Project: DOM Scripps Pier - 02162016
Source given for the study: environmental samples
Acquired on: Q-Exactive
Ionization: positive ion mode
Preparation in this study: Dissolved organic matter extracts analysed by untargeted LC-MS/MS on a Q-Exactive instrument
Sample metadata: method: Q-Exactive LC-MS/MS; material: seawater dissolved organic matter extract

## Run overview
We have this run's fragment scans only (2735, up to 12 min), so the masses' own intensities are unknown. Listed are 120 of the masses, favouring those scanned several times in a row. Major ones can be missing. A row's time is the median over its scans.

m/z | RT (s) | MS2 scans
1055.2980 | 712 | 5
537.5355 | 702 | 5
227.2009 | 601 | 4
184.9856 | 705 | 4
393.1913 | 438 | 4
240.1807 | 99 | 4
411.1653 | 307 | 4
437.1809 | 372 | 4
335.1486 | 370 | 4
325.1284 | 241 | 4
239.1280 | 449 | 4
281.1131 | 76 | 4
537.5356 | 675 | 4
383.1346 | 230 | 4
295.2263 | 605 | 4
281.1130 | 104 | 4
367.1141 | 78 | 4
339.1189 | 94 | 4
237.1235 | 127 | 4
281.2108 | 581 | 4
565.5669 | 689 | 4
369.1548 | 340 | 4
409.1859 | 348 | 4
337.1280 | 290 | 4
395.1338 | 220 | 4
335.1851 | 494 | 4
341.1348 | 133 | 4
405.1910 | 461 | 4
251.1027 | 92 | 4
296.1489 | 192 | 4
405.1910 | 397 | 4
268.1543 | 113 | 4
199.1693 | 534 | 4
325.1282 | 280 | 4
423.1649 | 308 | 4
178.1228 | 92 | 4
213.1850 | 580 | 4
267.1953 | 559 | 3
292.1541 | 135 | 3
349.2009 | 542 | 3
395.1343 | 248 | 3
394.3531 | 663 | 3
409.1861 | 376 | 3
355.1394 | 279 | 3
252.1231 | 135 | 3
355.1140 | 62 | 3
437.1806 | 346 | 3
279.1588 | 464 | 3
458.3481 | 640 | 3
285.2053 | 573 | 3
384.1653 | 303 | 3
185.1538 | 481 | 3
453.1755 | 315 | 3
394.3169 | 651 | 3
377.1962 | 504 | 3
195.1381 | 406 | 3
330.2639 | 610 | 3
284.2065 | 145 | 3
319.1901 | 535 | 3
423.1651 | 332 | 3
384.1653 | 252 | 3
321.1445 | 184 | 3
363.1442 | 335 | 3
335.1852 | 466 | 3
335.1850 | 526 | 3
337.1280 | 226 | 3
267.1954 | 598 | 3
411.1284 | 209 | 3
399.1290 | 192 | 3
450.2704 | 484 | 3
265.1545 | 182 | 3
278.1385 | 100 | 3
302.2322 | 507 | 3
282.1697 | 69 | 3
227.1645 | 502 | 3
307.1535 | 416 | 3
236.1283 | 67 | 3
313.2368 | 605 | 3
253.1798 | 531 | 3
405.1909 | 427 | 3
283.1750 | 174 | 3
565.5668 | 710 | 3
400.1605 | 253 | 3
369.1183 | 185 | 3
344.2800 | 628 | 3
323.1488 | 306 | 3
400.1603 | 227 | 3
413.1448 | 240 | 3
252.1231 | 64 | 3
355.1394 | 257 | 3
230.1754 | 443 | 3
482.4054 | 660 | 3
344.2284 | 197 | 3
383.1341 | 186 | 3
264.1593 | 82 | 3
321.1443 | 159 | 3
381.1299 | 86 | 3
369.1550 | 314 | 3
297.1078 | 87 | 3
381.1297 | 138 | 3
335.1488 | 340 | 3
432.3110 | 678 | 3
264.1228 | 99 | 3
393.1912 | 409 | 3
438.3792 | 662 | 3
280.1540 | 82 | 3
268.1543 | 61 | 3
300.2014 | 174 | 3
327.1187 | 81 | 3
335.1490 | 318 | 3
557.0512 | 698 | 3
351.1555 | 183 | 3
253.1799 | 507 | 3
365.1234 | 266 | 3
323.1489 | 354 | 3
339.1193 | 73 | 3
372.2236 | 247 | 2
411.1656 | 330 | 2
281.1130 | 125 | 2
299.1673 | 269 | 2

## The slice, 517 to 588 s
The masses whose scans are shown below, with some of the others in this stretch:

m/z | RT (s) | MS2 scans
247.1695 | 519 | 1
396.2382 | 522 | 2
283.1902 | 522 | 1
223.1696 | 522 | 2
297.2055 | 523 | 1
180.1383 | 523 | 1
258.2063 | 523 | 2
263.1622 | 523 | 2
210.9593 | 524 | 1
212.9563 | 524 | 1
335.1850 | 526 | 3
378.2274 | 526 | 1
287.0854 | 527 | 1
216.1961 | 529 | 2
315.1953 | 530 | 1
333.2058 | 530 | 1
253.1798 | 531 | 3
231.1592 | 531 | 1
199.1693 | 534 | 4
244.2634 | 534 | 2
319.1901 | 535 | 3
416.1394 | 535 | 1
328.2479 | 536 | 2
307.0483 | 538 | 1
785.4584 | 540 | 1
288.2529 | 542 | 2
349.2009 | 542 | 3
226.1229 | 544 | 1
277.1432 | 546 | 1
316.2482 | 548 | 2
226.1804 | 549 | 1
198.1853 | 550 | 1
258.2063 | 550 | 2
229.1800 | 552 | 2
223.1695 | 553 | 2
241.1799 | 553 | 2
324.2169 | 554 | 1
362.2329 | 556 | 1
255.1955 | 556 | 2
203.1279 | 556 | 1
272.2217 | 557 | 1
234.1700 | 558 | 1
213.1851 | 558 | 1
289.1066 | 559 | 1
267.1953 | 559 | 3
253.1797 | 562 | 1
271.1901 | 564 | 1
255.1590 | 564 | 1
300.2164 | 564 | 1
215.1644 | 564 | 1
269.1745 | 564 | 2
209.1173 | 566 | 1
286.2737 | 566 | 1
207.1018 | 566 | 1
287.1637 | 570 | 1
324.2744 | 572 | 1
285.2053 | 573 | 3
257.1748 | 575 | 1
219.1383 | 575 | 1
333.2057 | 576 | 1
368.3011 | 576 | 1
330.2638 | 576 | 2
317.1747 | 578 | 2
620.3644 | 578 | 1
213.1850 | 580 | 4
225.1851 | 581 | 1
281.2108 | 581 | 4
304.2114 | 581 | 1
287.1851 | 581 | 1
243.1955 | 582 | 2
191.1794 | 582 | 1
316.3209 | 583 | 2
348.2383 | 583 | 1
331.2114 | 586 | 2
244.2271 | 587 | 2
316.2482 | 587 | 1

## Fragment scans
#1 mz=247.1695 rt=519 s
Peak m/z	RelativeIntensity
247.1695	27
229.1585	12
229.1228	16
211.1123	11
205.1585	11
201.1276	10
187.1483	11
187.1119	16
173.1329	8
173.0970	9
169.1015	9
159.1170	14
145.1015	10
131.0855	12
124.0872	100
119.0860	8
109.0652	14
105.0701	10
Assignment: Ion formula C16H23O2+; adduct and structure open.

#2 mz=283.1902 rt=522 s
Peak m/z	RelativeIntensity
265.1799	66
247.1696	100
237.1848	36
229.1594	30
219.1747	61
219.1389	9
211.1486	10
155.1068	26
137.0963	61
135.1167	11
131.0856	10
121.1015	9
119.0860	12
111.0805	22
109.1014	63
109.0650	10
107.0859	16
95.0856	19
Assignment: Ion formula C16H27O4+; adduct and structure open.
Peaks: 95.0856 = C7H11+ | 107.0859 = C8H11+ | 109.0650 = C7H9O+ | 109.1014 = C8H13+ | 111.0805 = C7H11O+ | 119.0860 = C9H11+ | 121.1015 = C9H13+ | 131.0856 = C10H11+ | 135.1167 = C10H15+ | 137.0963 = C9H13O+ | 155.1068 = C9H15O2+ | 211.1486 = C16H19+ | 219.1389 = C14H19O2+ | 219.1747 = C15H23O+ | 229.1594 = C16H21O+ | 237.1848 = C15H25O2+ | 247.1696 = C16H23O2+ | 265.1799 = C16H25O3+

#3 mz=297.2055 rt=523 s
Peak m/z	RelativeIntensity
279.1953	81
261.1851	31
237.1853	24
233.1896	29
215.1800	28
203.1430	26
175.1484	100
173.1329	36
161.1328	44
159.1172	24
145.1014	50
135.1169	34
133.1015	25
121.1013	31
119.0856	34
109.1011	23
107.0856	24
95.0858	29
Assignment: Level 3: related to the [M+H]+ ion of Verrucarol, CC1=CC2OC3CC(O)C(C)(C2(CO)CC1)C31CO1, with +C2H6 (+30.0470 Da). Formula C17H28O4, [M+H]+. The formula is firmer than the structure.
Peaks: 95.0858 = C7H11+ | 107.0856 = C8H11+ | 109.1011 = C8H13+ | 119.0856 = C9H11+ | 121.1013 = C9H13+ | 133.1015 = C10H13+ | 135.1169 = C10H15+ | 145.1014 = C11H13+ | 159.1172 = C12H15+ | 161.1328 = C12H17+ | 175.1484 = C13H19+ | 203.1430 = C14H19O+ | 215.1800 = C16H23+ | 233.1896 = C16H25O+ | 261.1851 = C17H25O2+ | 279.1953 = C17H27O3+

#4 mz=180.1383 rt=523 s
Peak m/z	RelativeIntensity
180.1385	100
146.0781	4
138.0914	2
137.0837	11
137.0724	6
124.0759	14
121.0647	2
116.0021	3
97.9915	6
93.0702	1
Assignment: Ion formula C11H18NO+; adduct and structure open.
Peaks: 93.0702 = C7H9+ | 121.0647 = C8H9O+ | 124.0759 = C7H10NO+ | 137.0837 = C8H11NO+• | 138.0914 = C8H12NO+ | 180.1385 = C11H18NO+ precursor

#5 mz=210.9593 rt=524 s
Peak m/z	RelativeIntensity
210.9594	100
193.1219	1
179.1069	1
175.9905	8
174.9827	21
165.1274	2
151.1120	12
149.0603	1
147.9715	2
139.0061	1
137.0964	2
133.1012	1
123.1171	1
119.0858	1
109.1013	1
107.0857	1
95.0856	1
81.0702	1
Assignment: C6H6Cl3N2+; most likely C6H5Cl3N2 as [M+H]+. No structure assigned.
Peaks: 147.9715 = C5H4Cl2N+ | 174.9827 = C6H5Cl2N2+ | 175.9905 = C6H6Cl2N2+• | 210.9594 = C6H6Cl3N2+ precursor

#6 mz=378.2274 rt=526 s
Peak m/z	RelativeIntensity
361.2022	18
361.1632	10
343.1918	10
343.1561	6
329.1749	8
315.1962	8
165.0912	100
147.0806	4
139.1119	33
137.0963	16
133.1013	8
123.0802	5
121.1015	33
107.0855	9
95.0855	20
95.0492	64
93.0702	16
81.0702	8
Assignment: Ion formula C21H32NO5+; adduct and structure open.
Peaks: 81.0702 = C6H9+ | 93.0702 = C7H9+ | 95.0492 = C6H7O+ | 95.0855 = C7H11+ | 107.0855 = C8H11+ | 121.1015 = C9H13+ | 123.0802 = C8H11O+ | 133.1013 = C10H13+ | 137.0963 = C9H13O+ | 139.1119 = C9H15O+ | 147.0806 = C10H11O+ | 165.0912 = C10H13O2+ | 315.1962 = C20H27O3+ | 329.1749 = C20H25O4+ | 343.1918 = C21H27O4+ | 361.2022 = C21H29O5+

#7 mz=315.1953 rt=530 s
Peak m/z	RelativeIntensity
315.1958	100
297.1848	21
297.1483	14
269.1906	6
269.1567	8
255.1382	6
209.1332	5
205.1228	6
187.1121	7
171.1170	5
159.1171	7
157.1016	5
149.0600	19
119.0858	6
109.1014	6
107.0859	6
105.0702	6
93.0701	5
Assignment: Ion formula C20H27O3+; adduct and structure open.
Chance of each structure: 4-Oxoretinoic acid, CC(C=CC1=C(C)C(=O)CCC1(C)C)=CC=CC(C)=CC(=O)O as [M+H]+: 16% | CC1CC(O)C2(C)C(C(=O)O)=CCCC2C1(C)CCc1ccoc1 as [M+H-H2O]+: 4% | Glaucocalyxin A, C=C1C(=O)C23C(O)CC4C(C)(C)C(=O)CCC4(C)C2CCC1C3O as [M+H-H2O]+: 4% | not listed: 76%
Peaks: 93.0701 = C7H9+ | 105.0702 = C8H9+ | 107.0859 = C8H11+ | 109.1014 = C8H13+ | 119.0858 = C9H11+ | 149.0600 = C9H9O2+ | 157.1016 = C12H13+ | 159.1171 = C12H15+ | 171.1170 = C13H15+ | 187.1121 = C13H15O+ | 205.1228 = C13H17O2+ | 209.1332 = C16H17+ | 255.1382 = C17H19O2+ | 269.1906 = C19H25O+ | 297.1848 = C20H25O2+ | 315.1958 = C20H27O3+ precursor

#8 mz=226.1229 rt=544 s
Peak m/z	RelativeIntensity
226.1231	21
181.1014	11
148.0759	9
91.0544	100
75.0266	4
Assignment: Ion formula C15H16NO+; adduct and structure open.
Peaks: 91.0544 = C7H7+ | 148.0759 = C9H10NO+ | 181.1014 = C14H13+ | 226.1231 = C15H16NO+ precursor

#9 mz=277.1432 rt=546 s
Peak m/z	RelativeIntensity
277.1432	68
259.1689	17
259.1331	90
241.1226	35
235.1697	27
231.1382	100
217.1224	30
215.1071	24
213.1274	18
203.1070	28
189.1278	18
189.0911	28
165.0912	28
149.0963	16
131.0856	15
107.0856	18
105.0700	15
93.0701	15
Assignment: C16H21O4+; most likely C16H20O4 as [M+H]+. No structure assigned.
Chance of each structure: CC1=C(C)C(=O)C(CCC2(C)CCC(=O)O2)=C(C)C1=O as [M+H]+: 21% | CC(=CCC1=C(C)C(=O)C(C)=C(C)C1=O)CCC(=O)O as [M+H]+: 16% | Tocopheronic acid, CC1=C(C)C(=O)C(CCC(C)(O)CCC(=O)O)=C(C)C1=O as [M+H-H2O]+: 7% | not listed: 56%
Peaks: 93.0701 = C7H9+ | 105.0700 = C8H9+ | 107.0856 = C8H11+ | 131.0856 = C10H11+ | 149.0963 = C10H13O+ | 165.0912 = C10H13O2+ | 189.0911 = C12H13O2+ | 189.1278 = C13H17O+ | 203.1070 = C13H15O2+ | 213.1274 = C15H17O+ | 215.1071 = C14H15O2+ | 217.1224 = C14H17O2+ | 231.1382 = C15H19O2+ | 241.1226 = C16H17O2+ | 259.1331 = C16H19O3+ | 277.1432 = C16H21O4+ precursor

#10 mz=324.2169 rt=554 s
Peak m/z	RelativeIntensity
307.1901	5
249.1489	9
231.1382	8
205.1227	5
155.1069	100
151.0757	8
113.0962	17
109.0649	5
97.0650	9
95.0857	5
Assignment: Ion formula C18H30NO4+; adduct and structure open.
Peaks: 95.0857 = C7H11+ | 97.0650 = C6H9O+ | 109.0649 = C7H9O+ | 113.0962 = C7H13O+ | 151.0757 = C9H11O2+ | 155.1069 = C9H15O2+ | 205.1227 = C13H17O2+ | 231.1382 = C15H19O2+ | 249.1489 = C15H21O3+ | 307.1901 = C18H27O4+

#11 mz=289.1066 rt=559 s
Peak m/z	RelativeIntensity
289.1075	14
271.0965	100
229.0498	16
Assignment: C16H17O5+ fits the precursor's mass; [M+H]+ of C16H16O5. Structure not assigned.
Peaks: 229.0498 = C13H9O4+ | 271.0965 = C16H15O4+ | 289.1075 = C16H17O5+ precursor

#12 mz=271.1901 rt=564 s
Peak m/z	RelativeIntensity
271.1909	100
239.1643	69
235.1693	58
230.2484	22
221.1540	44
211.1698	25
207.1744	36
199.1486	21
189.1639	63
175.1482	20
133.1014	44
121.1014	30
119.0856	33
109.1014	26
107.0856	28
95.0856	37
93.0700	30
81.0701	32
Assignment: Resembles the [M+H]+ spectrum of Brassylic acid (O=C(O)CCCCCCCCCCCC(=O)O, m/z 245.1747); the precursor differs by +C2H2. Likely C15H26O4, observed as [M+H]+. The scaffold is a hypothesis.
Peaks: 81.0701 = C6H9+ | 93.0700 = C7H9+ | 95.0856 = C7H11+ | 107.0856 = C8H11+ | 109.1014 = C8H13+ | 119.0856 = C9H11+ | 121.1014 = C9H13+ | 133.1014 = C10H13+ | 175.1482 = C13H19+ | 189.1639 = C14H21+ | 199.1486 = C15H19+ | 207.1744 = C14H23O+ | 235.1693 = C15H23O2+ | 271.1909 = C15H27O4+ precursor

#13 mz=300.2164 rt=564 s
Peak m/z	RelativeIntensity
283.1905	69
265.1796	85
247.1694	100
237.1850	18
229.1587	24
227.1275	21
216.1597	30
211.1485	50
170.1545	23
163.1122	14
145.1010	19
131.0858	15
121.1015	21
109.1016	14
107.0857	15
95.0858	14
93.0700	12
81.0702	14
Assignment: Ion formula C16H30NO4+; adduct and structure open.
Peaks: 81.0702 = C6H9+ | 93.0700 = C7H9+ | 95.0858 = C7H11+ | 107.0857 = C8H11+ | 109.1016 = C8H13+ | 121.1015 = C9H13+ | 131.0858 = C10H11+ | 145.1010 = C11H13+ | 163.1122 = C11H15O+ | 170.1545 = C10H20NO+ | 211.1485 = C16H19+ | 216.1597 = C11H22NO3+ | 227.1275 = C12H19O4+ | 229.1587 = C16H21O+ | 237.1850 = C15H25O2+ | 247.1694 = C16H23O2+ | 265.1796 = C16H25O3+ | 283.1905 = C16H27O4+

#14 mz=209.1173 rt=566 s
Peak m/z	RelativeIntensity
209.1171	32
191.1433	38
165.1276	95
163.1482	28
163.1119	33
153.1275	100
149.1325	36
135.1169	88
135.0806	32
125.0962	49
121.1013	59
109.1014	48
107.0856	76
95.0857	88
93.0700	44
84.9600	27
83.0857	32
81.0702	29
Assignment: Ion formula C12H17O3+; adduct and structure open.
Peaks: 81.0702 = C6H9+ | 83.0857 = C6H11+ | 93.0700 = C7H9+ | 95.0857 = C7H11+ | 107.0856 = C8H11+ | 109.1014 = C8H13+ | 121.1013 = C9H13+ | 125.0962 = C8H13O+ | 135.0806 = C9H11O+ | 135.1169 = C10H15+ | 153.1275 = C10H17O+ | 163.1119 = C11H15O+ | 165.1276 = C11H17O+ | 209.1171 = C12H17O3+ precursor

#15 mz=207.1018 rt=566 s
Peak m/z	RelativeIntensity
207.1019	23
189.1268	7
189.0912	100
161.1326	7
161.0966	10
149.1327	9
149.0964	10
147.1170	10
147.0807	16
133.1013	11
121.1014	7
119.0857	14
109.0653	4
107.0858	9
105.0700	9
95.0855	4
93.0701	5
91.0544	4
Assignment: Ion formula C12H15O3+; adduct and structure open.
Peaks: 91.0544 = C7H7+ | 93.0701 = C7H9+ | 95.0855 = C7H11+ | 105.0700 = C8H9+ | 107.0858 = C8H11+ | 109.0653 = C7H9O+ | 119.0857 = C9H11+ | 121.1014 = C9H13+ | 133.1013 = C10H13+ | 147.0807 = C10H11O+ | 149.0964 = C10H13O+ | 161.0966 = C11H13O+ | 189.0912 = C12H13O2+ | 207.1019 = C12H15O3+ precursor

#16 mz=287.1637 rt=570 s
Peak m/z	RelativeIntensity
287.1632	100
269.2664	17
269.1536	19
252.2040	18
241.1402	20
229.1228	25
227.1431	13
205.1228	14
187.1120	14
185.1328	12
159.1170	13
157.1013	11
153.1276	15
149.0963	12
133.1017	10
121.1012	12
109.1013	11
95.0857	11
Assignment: Ion formula C18H23O3+; adduct and structure open.
Peaks: 95.0857 = C7H11+ | 109.1013 = C8H13+ | 121.1012 = C9H13+ | 133.1017 = C10H13+ | 149.0963 = C10H13O+ | 153.1276 = C10H17O+ | 157.1013 = C12H13+ | 159.1170 = C12H15+ | 185.1328 = C14H17+ | 187.1120 = C13H15O+ | 205.1228 = C13H17O2+ | 227.1431 = C16H19O+ | 229.1228 = C15H17O2+ | 269.1536 = C18H21O2+ | 287.1632 = C18H23O3+ precursor

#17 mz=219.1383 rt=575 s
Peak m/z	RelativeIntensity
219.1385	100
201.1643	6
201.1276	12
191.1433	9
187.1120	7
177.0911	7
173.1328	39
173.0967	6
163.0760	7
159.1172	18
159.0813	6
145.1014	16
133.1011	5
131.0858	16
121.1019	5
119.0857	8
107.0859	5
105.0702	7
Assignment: Ion formula C14H19O2+; adduct and structure open.
Peaks: 105.0702 = C8H9+ | 107.0859 = C8H11+ | 119.0857 = C9H11+ | 121.1019 = C9H13+ | 131.0858 = C10H11+ | 133.1011 = C10H13+ | 145.1014 = C11H13+ | 159.0813 = C11H11O+ | 159.1172 = C12H15+ | 163.0760 = C10H11O2+ | 173.0967 = C12H13O+ | 173.1328 = C13H17+ | 177.0911 = C11H13O2+ | 187.1120 = C13H15O+ | 191.1433 = C13H19O+ | 201.1276 = C14H17O+ | 219.1385 = C14H19O2+ precursor

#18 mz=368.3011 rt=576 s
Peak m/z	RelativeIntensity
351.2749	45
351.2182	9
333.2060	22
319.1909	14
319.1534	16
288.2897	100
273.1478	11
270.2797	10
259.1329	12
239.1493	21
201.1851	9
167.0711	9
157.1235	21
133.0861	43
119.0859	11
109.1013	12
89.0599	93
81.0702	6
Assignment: Ion formula C18H42NO6+; adduct and structure open. Likely class: Organooxygen compounds.
Peaks: 81.0702 = C6H9+ | 89.0599 = C4H9O2+ | 109.1013 = C8H13+ | 119.0859 = C9H11+ | 133.0861 = C6H13O3+ | 157.1235 = C9H17O2+ | 201.1851 = C12H25O2+ | 239.1493 = C10H23O6+ | 270.2797 = C17H36NO+ | 288.2897 = C17H38NO2+ | 351.2749 = C18H39O6+

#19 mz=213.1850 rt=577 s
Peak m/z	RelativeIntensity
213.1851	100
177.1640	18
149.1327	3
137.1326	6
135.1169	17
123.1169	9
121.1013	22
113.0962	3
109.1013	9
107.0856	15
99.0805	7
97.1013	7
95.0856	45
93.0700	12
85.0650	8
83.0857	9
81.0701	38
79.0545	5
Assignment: C13H25O2+; most likely C13H24O2 as [M+H]+. No structure assigned.
Peaks: 79.0545 = C6H7+ | 81.0701 = C6H9+ | 83.0857 = C6H11+ | 85.0650 = C5H9O+ | 93.0700 = C7H9+ | 95.0856 = C7H11+ | 97.1013 = C7H13+ | 99.0805 = C6H11O+ | 107.0856 = C8H11+ | 109.1013 = C8H13+ | 113.0962 = C7H13O+ | 123.1169 = C9H15+ | 135.1169 = C10H15+ | 137.1326 = C10H17+ | 149.1327 = C11H17+ | 177.1640 = C13H21+ | 213.1851 = C13H25O2+ precursor

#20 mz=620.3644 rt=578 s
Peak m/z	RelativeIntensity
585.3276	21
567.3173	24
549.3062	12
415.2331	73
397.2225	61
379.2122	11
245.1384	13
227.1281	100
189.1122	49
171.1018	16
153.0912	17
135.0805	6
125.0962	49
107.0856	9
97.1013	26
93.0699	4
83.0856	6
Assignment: Best ion formula, uncertain: C30H54NO12+.
Peaks: 83.0856 = C6H11+ | 93.0699 = C7H9+ | 97.1013 = C7H13+ | 107.0856 = C8H11+ | 125.0962 = C8H13O+ | 135.0805 = C9H11O+ | 153.0912 = C9H13O2+ | 171.1018 = C9H15O3+ | 189.1122 = C9H17O4+ | 227.1281 = C12H19O4+ | 245.1384 = C12H21O5+ | 397.2225 = C21H33O7+ | 415.2331 = C21H35O8+ | 549.3062 = C30H45O9+ | 567.3173 = C30H47O10+ | 585.3276 = C30H49O11+

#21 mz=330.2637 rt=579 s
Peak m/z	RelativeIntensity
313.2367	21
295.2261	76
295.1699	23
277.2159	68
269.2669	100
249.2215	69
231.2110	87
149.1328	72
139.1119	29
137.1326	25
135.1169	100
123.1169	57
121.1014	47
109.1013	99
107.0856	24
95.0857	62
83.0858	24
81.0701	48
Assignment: C18H36NO4+; most likely C18H32O4 as [M+NH4]+. No structure assigned.
Peaks: 81.0701 = C6H9+ | 83.0858 = C6H11+ | 95.0857 = C7H11+ | 107.0856 = C8H11+ | 109.1013 = C8H13+ | 121.1014 = C9H13+ | 123.1169 = C9H15+ | 135.1169 = C10H15+ | 137.1326 = C10H17+ | 139.1119 = C9H15O+ | 149.1328 = C11H17+ | 231.2110 = C17H27+ | 249.2215 = C17H29O+ | 277.2159 = C18H29O2+ | 295.2261 = C18H31O3+ | 313.2367 = C18H33O4+

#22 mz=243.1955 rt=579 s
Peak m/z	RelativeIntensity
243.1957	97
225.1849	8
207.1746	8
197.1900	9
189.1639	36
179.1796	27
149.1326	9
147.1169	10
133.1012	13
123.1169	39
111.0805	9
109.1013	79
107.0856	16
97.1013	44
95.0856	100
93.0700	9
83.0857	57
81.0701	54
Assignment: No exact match. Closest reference: Brassylic acid, O=C(O)CCCCCCCCCCCC(=O)O ([M+H-H2O]+ 227.1642), shifted by +16.0313 (+CH4). Ion formula C14H27O3+. The link is tentative.
Peaks: 81.0701 = C6H9+ | 83.0857 = C6H11+ | 93.0700 = C7H9+ | 95.0856 = C7H11+ | 97.1013 = C7H13+ | 107.0856 = C8H11+ | 109.1013 = C8H13+ | 111.0805 = C7H11O+ | 123.1169 = C9H15+ | 133.1012 = C10H13+ | 147.1169 = C11H15+ | 149.1326 = C11H17+ | 179.1796 = C13H23+ | 189.1639 = C14H21+ | 197.1900 = C13H25O+ | 207.1746 = C14H23O+ | 225.1849 = C14H25O2+ | 243.1957 = C14H27O3+ precursor

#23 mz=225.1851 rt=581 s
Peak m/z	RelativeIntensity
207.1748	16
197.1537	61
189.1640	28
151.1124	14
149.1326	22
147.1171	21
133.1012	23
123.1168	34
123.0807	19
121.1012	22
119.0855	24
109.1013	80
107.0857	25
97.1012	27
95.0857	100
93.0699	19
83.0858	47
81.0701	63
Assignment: Level 3: related to the [M+H-H2O]+ ion of 12-Hydroxy lauric acid, O=C(O)CCCCCCCCCCCO, with +C2H2 (+26.0157 Da). That gives C14H25O2+. Reads as C2H2 more (two carbons and a double bond). The formula is firmer than the structure.
Peaks: 81.0701 = C6H9+ | 83.0858 = C6H11+ | 93.0699 = C7H9+ | 95.0857 = C7H11+ | 97.1012 = C7H13+ | 107.0857 = C8H11+ | 109.1013 = C8H13+ | 119.0855 = C9H11+ | 121.1012 = C9H13+ | 123.0807 = C8H11O+ | 123.1168 = C9H15+ | 147.1171 = C11H15+ | 149.1326 = C11H17+ | 151.1124 = C10H15O+ | 189.1640 = C14H21+ | 207.1748 = C14H23O+

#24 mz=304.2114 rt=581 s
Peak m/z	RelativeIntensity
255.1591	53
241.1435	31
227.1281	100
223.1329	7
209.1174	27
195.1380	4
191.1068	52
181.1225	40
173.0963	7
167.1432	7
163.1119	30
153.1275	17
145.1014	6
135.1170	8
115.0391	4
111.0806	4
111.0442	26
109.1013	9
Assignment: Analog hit: 4-Oxododecanedioic acid | O=C(O)CCCCCCCC(=O)CCC(=O)O | [M+NH4]+ | delta +42.0470 | +C3H6. Likely C15H26O5, observed as [M+NH4]+. Treat the relationship as a lead only.
Peaks: 109.1013 = C8H13+ | 111.0442 = C6H7O2+ | 111.0806 = C7H11O+ | 135.1170 = C10H15+ | 145.1014 = C11H13+ | 153.1275 = C10H17O+ | 163.1119 = C11H15O+ | 173.0963 = C12H13O+ | 191.1068 = C12H15O2+ | 209.1174 = C12H17O3+ | 227.1281 = C12H19O4+

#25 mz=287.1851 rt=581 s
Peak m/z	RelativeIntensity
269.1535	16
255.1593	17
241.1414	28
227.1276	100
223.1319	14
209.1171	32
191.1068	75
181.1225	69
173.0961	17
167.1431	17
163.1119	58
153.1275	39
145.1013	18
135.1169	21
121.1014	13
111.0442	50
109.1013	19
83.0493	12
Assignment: Elutes with scan 24, and the two masses fit one molecule, C15H26O5, as [M+NH4]+ there and [M+H]+ here. The ion is then C15H27O5+.
Peaks: 83.0493 = C5H7O+ | 109.1013 = C8H13+ | 111.0442 = C6H7O2+ | 121.1014 = C9H13+ | 135.1169 = C10H15+ | 145.1013 = C11H13+ | 153.1275 = C10H17O+ | 167.1431 = C11H19O+ | 173.0961 = C12H13O+ | 181.1225 = C11H17O2+ | 191.1068 = C12H15O2+ | 209.1171 = C12H17O3+ | 227.1276 = C12H19O4+ | 255.1593 = C14H23O4+

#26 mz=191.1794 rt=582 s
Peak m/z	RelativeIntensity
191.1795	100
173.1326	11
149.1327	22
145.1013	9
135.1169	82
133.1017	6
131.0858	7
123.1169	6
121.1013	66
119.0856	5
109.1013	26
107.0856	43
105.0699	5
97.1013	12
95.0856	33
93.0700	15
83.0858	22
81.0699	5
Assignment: Ion formula C14H23+; adduct and structure open.
Peaks: 81.0699 = C6H9+ | 83.0858 = C6H11+ | 93.0700 = C7H9+ | 95.0856 = C7H11+ | 97.1013 = C7H13+ | 105.0699 = C8H9+ | 107.0856 = C8H11+ | 109.1013 = C8H13+ | 119.0856 = C9H11+ | 121.1013 = C9H13+ | 123.1169 = C9H15+ | 133.1017 = C10H13+ | 135.1169 = C10H15+ | 149.1327 = C11H17+ | 191.1795 = C14H23+ precursor

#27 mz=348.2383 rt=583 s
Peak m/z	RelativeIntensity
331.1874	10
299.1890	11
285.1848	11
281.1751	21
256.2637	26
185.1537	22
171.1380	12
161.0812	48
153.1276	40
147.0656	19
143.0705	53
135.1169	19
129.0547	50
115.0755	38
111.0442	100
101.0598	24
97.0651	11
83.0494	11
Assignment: Ion formula C17H34NO6+; adduct and structure open. Likely class: Fatty Acyls.
Peaks: 83.0494 = C5H7O+ | 97.0651 = C6H9O+ | 101.0598 = C5H9O2+ | 111.0442 = C6H7O2+ | 115.0755 = C6H11O2+ | 129.0547 = C6H9O3+ | 135.1169 = C10H15+ | 143.0705 = C7H11O3+ | 147.0656 = C6H11O4+ | 153.1276 = C10H17O+ | 161.0812 = C7H13O4+ | 171.1380 = C10H19O2+ | 185.1537 = C11H21O2+ | 281.1751 = C16H25O4+

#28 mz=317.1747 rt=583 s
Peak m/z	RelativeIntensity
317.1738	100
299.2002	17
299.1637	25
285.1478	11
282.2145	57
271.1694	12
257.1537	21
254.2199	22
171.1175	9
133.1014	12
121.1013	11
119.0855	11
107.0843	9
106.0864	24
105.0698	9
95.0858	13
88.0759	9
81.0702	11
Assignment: Ion formula C19H25O4+; adduct and structure open.
Peaks: 81.0702 = C6H9+ | 95.0858 = C7H11+ | 105.0698 = C8H9+ | 119.0855 = C9H11+ | 121.1013 = C9H13+ | 133.1014 = C10H13+ | 171.1175 = C13H15+ | 257.1537 = C17H21O2+ | 271.1694 = C18H23O2+ | 299.1637 = C19H23O3+ | 317.1738 = C19H25O4+ precursor

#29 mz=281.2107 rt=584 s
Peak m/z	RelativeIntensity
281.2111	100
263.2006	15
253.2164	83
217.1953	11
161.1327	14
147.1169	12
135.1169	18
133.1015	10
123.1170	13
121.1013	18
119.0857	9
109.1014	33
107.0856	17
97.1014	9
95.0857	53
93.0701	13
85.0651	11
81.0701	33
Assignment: Ion formula C17H29O3+; adduct and structure open.
Peaks: 81.0701 = C6H9+ | 85.0651 = C5H9O+ | 93.0701 = C7H9+ | 95.0857 = C7H11+ | 97.1014 = C7H13+ | 107.0856 = C8H11+ | 109.1014 = C8H13+ | 119.0857 = C9H11+ | 121.1013 = C9H13+ | 123.1170 = C9H15+ | 133.1015 = C10H13+ | 135.1169 = C10H15+ | 147.1169 = C11H15+ | 161.1327 = C12H17+ | 217.1953 = C16H25+ | 253.2164 = C16H29O2+ | 263.2006 = C17H27O2+ | 281.2111 = C17H29O3+ precursor

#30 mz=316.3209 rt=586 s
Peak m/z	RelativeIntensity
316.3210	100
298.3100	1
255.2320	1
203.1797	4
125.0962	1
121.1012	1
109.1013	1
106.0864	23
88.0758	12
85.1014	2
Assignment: Ion formula C19H42NO2+; adduct and structure open.
Peaks: 85.1014 = C6H13+ | 109.1013 = C8H13+ | 121.1012 = C9H13+ | 125.0962 = C8H13O+ | 298.3100 = C19H40NO+ | 316.3210 = C19H42NO2+ precursor

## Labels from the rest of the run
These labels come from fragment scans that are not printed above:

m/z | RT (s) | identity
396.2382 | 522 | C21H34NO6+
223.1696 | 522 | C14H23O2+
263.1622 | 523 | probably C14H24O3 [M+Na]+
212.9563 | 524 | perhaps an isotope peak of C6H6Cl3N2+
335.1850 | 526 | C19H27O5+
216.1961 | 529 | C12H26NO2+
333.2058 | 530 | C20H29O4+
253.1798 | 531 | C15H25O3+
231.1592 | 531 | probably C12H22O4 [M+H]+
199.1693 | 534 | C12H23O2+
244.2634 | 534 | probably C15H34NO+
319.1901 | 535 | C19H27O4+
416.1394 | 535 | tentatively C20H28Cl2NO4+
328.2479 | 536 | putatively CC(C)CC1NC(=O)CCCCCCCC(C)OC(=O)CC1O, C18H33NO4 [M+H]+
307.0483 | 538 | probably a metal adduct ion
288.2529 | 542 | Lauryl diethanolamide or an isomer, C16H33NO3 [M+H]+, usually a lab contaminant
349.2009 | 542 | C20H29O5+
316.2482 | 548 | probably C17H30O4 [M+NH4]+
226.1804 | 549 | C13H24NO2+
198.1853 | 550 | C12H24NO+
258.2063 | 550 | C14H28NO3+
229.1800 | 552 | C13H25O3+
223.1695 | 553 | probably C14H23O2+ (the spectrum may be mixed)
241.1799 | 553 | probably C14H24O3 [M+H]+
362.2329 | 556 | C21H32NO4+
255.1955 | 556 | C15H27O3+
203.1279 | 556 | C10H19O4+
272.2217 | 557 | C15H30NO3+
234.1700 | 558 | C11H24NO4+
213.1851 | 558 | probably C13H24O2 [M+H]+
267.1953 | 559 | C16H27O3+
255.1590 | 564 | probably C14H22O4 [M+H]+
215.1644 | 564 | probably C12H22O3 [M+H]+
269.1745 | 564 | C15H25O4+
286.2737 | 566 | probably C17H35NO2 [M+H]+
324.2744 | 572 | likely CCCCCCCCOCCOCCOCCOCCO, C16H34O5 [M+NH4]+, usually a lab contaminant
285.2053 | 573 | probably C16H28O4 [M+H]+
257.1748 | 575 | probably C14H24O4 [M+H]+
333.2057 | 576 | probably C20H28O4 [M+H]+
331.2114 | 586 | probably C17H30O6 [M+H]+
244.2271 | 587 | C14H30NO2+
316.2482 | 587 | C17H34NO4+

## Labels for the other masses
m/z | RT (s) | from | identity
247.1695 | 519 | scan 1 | probably C16H23O2+
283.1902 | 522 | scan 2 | C16H27O4+
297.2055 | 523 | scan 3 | probably C17H28O4 [M+H]+
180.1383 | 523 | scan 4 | C11H18NO+
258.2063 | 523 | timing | probably [M+NH4]+ of the molecule that gives 263.1622 (C14H24O3)
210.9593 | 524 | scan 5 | probably C6H5Cl3N2 [M+H]+
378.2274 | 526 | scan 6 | C21H32NO5+
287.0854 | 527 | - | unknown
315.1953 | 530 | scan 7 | C20H27O3+
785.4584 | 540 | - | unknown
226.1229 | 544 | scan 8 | C15H16NO+
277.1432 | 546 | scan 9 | probably C16H20O4 [M+H]+
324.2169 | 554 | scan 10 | C18H30NO4+
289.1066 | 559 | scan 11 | probably C16H16O5 [M+H]+
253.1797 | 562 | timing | probably [M+H-H2O]+ of the molecule that gives 271.1901 (C15H26O4)
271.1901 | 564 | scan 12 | probably C15H26O4 [M+H]+
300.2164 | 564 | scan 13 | C16H30NO4+
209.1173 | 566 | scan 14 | C12H17O3+
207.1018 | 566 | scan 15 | C12H15O3+
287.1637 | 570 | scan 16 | C18H23O3+
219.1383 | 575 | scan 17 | C14H19O2+
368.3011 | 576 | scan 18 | C18H42NO6+
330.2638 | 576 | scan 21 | probably C18H32O4 [M+NH4]+
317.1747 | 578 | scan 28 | C19H25O4+
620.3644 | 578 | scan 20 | tentatively C30H54NO12+
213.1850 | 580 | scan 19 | probably C13H24O2 [M+H]+
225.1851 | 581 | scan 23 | C14H25O2+
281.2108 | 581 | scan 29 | C17H29O3+
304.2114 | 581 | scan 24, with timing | probably [M+NH4]+ of the molecule that gives 287.1851 (C15H26O5)
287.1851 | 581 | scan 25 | probably C15H26O5 [M+H]+
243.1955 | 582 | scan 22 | C14H27O3+
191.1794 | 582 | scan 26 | C14H23+
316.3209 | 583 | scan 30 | C19H42NO2+
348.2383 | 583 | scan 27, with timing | probably [M+NH4]+ of the molecule that gives 331.2114 (C17H30O6)

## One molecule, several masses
- At 523 s, 2 masses probably come from one molecule, C14H24O3: 263.1622 [M+Na]+ and 258.2063 [M+NH4]+.
- At 564 s, 2 masses probably come from one molecule, C15H26O4: 271.1901 [M+H]+ and 253.1797 [M+H-H2O]+.
- At 581 s, 2 masses probably come from one molecule, C15H26O5: 287.1851 [M+H]+ and 304.2114 [M+NH4]+.
- At 586 s, 2 masses probably come from one molecule, C17H30O6: 331.2114 [M+H]+ and 348.2383 [M+NH4]+.